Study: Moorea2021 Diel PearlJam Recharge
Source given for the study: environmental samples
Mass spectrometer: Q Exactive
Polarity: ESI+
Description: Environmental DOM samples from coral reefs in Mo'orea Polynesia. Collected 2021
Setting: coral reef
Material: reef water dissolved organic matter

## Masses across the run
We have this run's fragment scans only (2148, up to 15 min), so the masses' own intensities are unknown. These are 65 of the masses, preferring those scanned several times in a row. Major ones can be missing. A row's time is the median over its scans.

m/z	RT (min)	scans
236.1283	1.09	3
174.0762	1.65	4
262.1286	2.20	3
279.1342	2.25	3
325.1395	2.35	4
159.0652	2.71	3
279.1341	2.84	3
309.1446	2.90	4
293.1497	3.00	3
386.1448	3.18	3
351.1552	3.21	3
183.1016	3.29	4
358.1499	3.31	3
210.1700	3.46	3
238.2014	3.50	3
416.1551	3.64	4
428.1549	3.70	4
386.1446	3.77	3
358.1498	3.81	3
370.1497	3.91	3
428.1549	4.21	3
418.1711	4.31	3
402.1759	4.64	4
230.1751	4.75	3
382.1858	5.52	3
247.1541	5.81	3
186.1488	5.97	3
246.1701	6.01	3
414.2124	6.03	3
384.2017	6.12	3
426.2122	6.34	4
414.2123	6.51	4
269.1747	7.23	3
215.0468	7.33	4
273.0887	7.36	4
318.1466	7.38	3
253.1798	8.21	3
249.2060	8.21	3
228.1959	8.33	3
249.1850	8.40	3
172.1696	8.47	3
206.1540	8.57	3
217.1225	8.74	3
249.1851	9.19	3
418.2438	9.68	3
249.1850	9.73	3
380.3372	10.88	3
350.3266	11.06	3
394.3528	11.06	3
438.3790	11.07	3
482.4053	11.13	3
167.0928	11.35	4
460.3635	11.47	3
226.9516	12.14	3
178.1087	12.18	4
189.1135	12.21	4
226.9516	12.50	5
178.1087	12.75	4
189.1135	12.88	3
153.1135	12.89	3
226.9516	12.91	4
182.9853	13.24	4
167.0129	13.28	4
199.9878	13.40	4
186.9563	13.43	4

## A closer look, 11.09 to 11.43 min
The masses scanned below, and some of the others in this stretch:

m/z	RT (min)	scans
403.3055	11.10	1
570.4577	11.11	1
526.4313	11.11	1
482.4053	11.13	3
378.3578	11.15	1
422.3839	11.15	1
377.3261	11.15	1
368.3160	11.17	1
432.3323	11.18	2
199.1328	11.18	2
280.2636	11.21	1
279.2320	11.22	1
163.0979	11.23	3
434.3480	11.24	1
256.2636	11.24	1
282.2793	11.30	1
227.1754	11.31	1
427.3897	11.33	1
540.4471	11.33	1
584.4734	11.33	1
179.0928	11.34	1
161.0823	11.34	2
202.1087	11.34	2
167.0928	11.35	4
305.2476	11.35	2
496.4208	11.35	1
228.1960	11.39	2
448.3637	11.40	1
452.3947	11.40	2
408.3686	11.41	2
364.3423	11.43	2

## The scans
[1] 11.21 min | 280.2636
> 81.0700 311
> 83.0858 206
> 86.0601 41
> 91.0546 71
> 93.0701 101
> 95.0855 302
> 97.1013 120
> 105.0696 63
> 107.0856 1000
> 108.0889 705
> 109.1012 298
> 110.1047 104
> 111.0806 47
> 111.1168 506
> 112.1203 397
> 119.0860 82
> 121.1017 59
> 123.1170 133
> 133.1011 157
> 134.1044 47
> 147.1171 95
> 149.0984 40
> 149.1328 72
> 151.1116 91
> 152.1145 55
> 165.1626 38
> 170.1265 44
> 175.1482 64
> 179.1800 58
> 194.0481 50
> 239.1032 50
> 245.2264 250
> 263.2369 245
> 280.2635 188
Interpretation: Composition C18H34NO+; not identified further.
Annotated peaks:
m/z 280.2635 precursor
m/z 263.2369 C18H31O+
m/z 245.2264 C18H29+
m/z 179.1800 C13H23+
m/z 151.1116 C10H15O+
m/z 149.1328 C11H17+
m/z 147.1171 C11H15+
m/z 133.1011 C10H13+
m/z 123.1170 C9H15+
m/z 121.1017 C9H13+
m/z 119.0860 C9H11+
m/z 111.1168 C8H15+
m/z 111.0806 C7H11O+
m/z 109.1012 C8H13+
m/z 107.0856 C8H11+
m/z 105.0696 C8H9+
m/z 97.1013 C7H13+
m/z 95.0855 C7H11+
m/z 93.0701 C7H9+
m/z 91.0546 C7H7+
m/z 86.0601 C4H8NO+
m/z 83.0858 C6H11+
m/z 81.0700 C6H9+

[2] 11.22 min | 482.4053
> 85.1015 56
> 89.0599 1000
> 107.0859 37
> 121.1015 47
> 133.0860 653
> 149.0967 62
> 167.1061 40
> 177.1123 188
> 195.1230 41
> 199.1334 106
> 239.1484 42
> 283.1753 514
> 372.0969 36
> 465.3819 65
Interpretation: Likely formula C25H52O7 ([M+NH4]+, ion C25H56NO7+). Likely class: Organooxygen compounds.
Ranked candidates for C25H52O7 [M+NH4]+:
CCCCCCCCCCCCCOCCOCCOCCOCCOCCOCCO 0.28
CCCCCCCCCCCC(C)OCCOCCOCCOCCOCCOCCO (in silico) 0.06
not listed 0.66
Annotated peaks:
m/z 283.1753 C12H27O7+
m/z 239.1484 C10H23O6+
m/z 199.1334 C11H19O3+
m/z 195.1230 C8H19O5+
m/z 167.1061 C10H15O2+
m/z 149.0967 C10H13O+
m/z 121.1015 C9H13+
m/z 85.1015 C6H13+

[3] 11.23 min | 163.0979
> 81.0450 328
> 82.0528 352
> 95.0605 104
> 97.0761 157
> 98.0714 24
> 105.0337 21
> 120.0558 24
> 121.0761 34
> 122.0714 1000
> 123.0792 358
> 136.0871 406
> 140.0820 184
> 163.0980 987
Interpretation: Composition C8H11N4+; not identified further.
Annotated peaks:
m/z 163.0980 precursor
m/z 136.0871 C7H10N3+
m/z 123.0792 C6H9N3+•
m/z 122.0714 C6H8N3+
m/z 97.0761 C5H9N2+
m/z 95.0605 C5H7N2+
m/z 81.0450 C4H5N2+

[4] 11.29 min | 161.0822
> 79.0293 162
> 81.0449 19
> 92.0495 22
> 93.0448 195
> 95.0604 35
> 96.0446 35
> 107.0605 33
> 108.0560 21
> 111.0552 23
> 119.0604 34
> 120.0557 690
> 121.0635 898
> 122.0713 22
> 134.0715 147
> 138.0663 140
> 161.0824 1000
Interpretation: Composition C8H9N4+; not identified further.
Annotated peaks:
m/z 161.0824 precursor
m/z 134.0715 C7H8N3+
m/z 121.0635 C6H7N3+•
m/z 120.0557 C6H6N3+
m/z 93.0448 C5H5N2+
m/z 79.0293 C4H3N2+

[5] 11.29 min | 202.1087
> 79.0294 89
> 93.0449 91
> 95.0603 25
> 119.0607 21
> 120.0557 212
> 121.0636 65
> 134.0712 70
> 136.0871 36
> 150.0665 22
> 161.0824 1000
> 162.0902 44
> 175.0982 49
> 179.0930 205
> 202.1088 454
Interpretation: Composition C10H12N5+; not identified further.
Annotated peaks:
m/z 202.1088 precursor
m/z 175.0982 C9H11N4+
m/z 161.0824 C8H9N4+
m/z 134.0712 C7H8N3+
m/z 120.0557 C6H6N3+
m/z 93.0449 C5H5N2+
m/z 79.0294 C4H3N2+

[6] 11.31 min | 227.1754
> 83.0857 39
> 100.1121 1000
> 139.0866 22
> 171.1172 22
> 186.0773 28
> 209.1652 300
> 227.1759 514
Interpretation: Composition C12H23N2O2+; not identified further.
Annotated peaks:
m/z 227.1759 precursor
m/z 209.1652 C12H21N2O+
m/z 100.1121 C6H14N+

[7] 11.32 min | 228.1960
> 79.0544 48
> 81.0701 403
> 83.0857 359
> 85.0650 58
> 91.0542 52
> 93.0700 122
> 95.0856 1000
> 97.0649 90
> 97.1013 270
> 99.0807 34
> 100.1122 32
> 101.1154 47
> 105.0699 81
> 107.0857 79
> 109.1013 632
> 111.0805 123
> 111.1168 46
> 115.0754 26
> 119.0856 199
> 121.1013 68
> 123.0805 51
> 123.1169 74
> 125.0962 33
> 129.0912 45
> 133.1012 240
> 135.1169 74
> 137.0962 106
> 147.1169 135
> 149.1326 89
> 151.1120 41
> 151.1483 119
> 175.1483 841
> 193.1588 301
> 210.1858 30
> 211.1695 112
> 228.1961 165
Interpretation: Composition C13H26NO2+; not identified further. Likely class: Fatty Acyls.
Annotated peaks:
m/z 228.1961 precursor
m/z 211.1695 C13H23O2+
m/z 193.1588 C13H21O+
m/z 175.1483 C13H19+
m/z 151.1483 C11H19+
m/z 151.1120 C10H15O+
m/z 149.1326 C11H17+
m/z 147.1169 C11H15+
m/z 135.1169 C10H15+
m/z 133.1012 C10H13+
m/z 129.0912 C7H13O2+
m/z 123.1169 C9H15+
m/z 123.0805 C8H11O+
m/z 121.1013 C9H13+
m/z 119.0856 C9H11+
m/z 111.1168 C8H15+
m/z 111.0805 C7H11O+
m/z 109.1013 C8H13+
m/z 107.0857 C8H11+
m/z 105.0699 C8H9+
m/z 97.1013 C7H13+
m/z 97.0649 C6H9O+
m/z 95.0856 C7H11+
m/z 93.0700 C7H9+
m/z 91.0542 C7H7+
m/z 85.0650 C5H9O+
m/z 83.0857 C6H11+
m/z 81.0701 C6H9+
m/z 79.0544 C6H7+

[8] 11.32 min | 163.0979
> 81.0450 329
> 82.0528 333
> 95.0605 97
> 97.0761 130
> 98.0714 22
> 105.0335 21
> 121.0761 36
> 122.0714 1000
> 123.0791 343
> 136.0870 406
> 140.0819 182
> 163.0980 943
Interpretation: Composition C8H11N4+; not identified further.
Annotated peaks:
m/z 163.0980 precursor
m/z 136.0870 C7H10N3+
m/z 123.0791 C6H9N3+•
m/z 122.0714 C6H8N3+
m/z 97.0761 C5H9N2+
m/z 95.0605 C5H7N2+
m/z 81.0450 C4H5N2+

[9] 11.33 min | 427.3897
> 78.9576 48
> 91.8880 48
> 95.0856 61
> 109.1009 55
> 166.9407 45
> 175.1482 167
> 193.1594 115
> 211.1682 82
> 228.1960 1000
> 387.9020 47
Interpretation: Ranked ion formulas (unconfirmed): C25H51N2O3+ 0.72. Top candidate: [M+H]+ of C25H50N2O3. Assuming C25H51N2O3+: assigned ions: 228.1960 C13H26NO2+, 193.1594 C13H21O+, 175.1482 C13H19+, 109.1009 C8H13+, 95.0856 C7H11+.

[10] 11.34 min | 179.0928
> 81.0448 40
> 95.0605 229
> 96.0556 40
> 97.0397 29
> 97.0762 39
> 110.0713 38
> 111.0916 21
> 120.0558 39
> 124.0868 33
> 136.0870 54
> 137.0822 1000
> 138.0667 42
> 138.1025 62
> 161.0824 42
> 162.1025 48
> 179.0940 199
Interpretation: Composition C8H11N4O+; not identified further.
Annotated peaks:
m/z 179.0940 precursor
m/z 161.0824 C8H9N4+
m/z 138.0667 C6H8N3O+
m/z 137.0822 C6H9N4+
m/z 136.0870 C7H10N3+
m/z 96.0556 C4H6N3+
m/z 95.0605 C5H7N2+

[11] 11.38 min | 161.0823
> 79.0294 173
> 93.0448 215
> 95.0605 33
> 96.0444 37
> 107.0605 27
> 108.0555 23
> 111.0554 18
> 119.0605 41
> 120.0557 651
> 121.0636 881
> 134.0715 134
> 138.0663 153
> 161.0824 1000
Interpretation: Composition C8H9N4+; not identified further.
Annotated peaks:
m/z 161.0824 precursor
m/z 134.0715 C7H8N3+
m/z 121.0636 C6H7N3+•
m/z 120.0557 C6H6N3+
m/z 119.0605 C7H7N2+
m/z 93.0448 C5H5N2+
m/z 79.0294 C4H3N2+

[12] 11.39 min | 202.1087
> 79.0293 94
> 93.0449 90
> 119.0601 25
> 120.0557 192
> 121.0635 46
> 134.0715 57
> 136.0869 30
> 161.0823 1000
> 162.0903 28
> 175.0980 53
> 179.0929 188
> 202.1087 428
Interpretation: Composition C10H12N5+; not identified further.
Annotated peaks:
m/z 202.1087 precursor
m/z 175.0980 C9H11N4+
m/z 161.0823 C8H9N4+
m/z 134.0715 C7H8N3+
m/z 120.0557 C6H6N3+
m/z 93.0449 C5H5N2+
m/z 79.0293 C4H3N2+

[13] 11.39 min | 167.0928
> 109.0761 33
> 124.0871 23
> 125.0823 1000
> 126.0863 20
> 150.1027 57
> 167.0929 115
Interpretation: Likely formula C7H10N4O ([M+H]+, ion C7H11N4O+). Likely class: Organonitrogen compounds.
Ranked candidates for C7H10N4O [M+H]+:
CC(=O)Nc1nc(C)nc(C)n1 (in silico) 0.06
CC(=O)Nc1nnc(C)c(C)n1 (in silico) 0.05
N-[6-(methylamino)pyrimidin-4-yl]acetamide, CNc1cc(NC(C)=O)ncn1 0.04
not listed 0.85
Annotated peaks:
m/z 167.0929 precursor
m/z 125.0823 C5H9N4+

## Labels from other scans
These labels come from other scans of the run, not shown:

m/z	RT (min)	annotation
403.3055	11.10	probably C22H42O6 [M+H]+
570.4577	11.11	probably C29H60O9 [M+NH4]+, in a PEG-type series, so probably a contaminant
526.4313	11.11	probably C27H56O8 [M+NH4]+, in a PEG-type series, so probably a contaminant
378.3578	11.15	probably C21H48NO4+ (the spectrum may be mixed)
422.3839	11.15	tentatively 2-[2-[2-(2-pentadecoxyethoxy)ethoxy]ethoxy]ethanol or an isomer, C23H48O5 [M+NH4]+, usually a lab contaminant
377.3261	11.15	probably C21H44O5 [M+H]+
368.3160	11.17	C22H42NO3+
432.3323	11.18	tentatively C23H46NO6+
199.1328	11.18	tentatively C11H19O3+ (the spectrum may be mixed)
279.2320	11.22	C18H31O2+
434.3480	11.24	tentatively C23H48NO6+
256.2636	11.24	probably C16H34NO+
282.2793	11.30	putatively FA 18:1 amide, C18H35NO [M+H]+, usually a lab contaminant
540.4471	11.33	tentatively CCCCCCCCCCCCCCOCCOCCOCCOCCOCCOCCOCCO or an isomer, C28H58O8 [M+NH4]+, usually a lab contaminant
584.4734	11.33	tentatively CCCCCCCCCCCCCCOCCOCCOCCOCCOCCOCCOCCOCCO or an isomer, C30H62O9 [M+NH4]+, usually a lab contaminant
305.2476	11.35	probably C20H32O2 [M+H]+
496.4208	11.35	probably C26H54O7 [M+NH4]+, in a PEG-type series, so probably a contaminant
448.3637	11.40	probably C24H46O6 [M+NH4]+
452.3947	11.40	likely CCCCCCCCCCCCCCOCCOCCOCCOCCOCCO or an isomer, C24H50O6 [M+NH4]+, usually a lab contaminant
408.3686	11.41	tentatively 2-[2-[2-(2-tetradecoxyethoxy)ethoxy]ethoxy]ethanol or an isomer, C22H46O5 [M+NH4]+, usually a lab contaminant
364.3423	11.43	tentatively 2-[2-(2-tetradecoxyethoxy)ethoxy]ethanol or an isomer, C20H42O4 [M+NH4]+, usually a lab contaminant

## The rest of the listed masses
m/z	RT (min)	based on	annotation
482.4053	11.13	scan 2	probably C25H52O7 [M+NH4]+, in a PEG-type series, so probably a contaminant
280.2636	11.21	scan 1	C18H34NO+
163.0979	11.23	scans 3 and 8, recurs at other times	C8H11N4+ (perhaps background, or a peak's tail)
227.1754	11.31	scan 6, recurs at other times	C12H23N2O2+ (perhaps background, or a peak's tail)
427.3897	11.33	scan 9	unknown
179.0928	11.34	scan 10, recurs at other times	C8H11N4O+ (perhaps background, or a peak's tail)
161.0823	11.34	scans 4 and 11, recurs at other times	C8H9N4+ (perhaps background, or a peak's tail)
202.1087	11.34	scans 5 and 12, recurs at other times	C10H12N5+ (perhaps background, or a peak's tail)
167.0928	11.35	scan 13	probably C7H10N4O [M+H]+
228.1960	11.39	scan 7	C13H26NO2+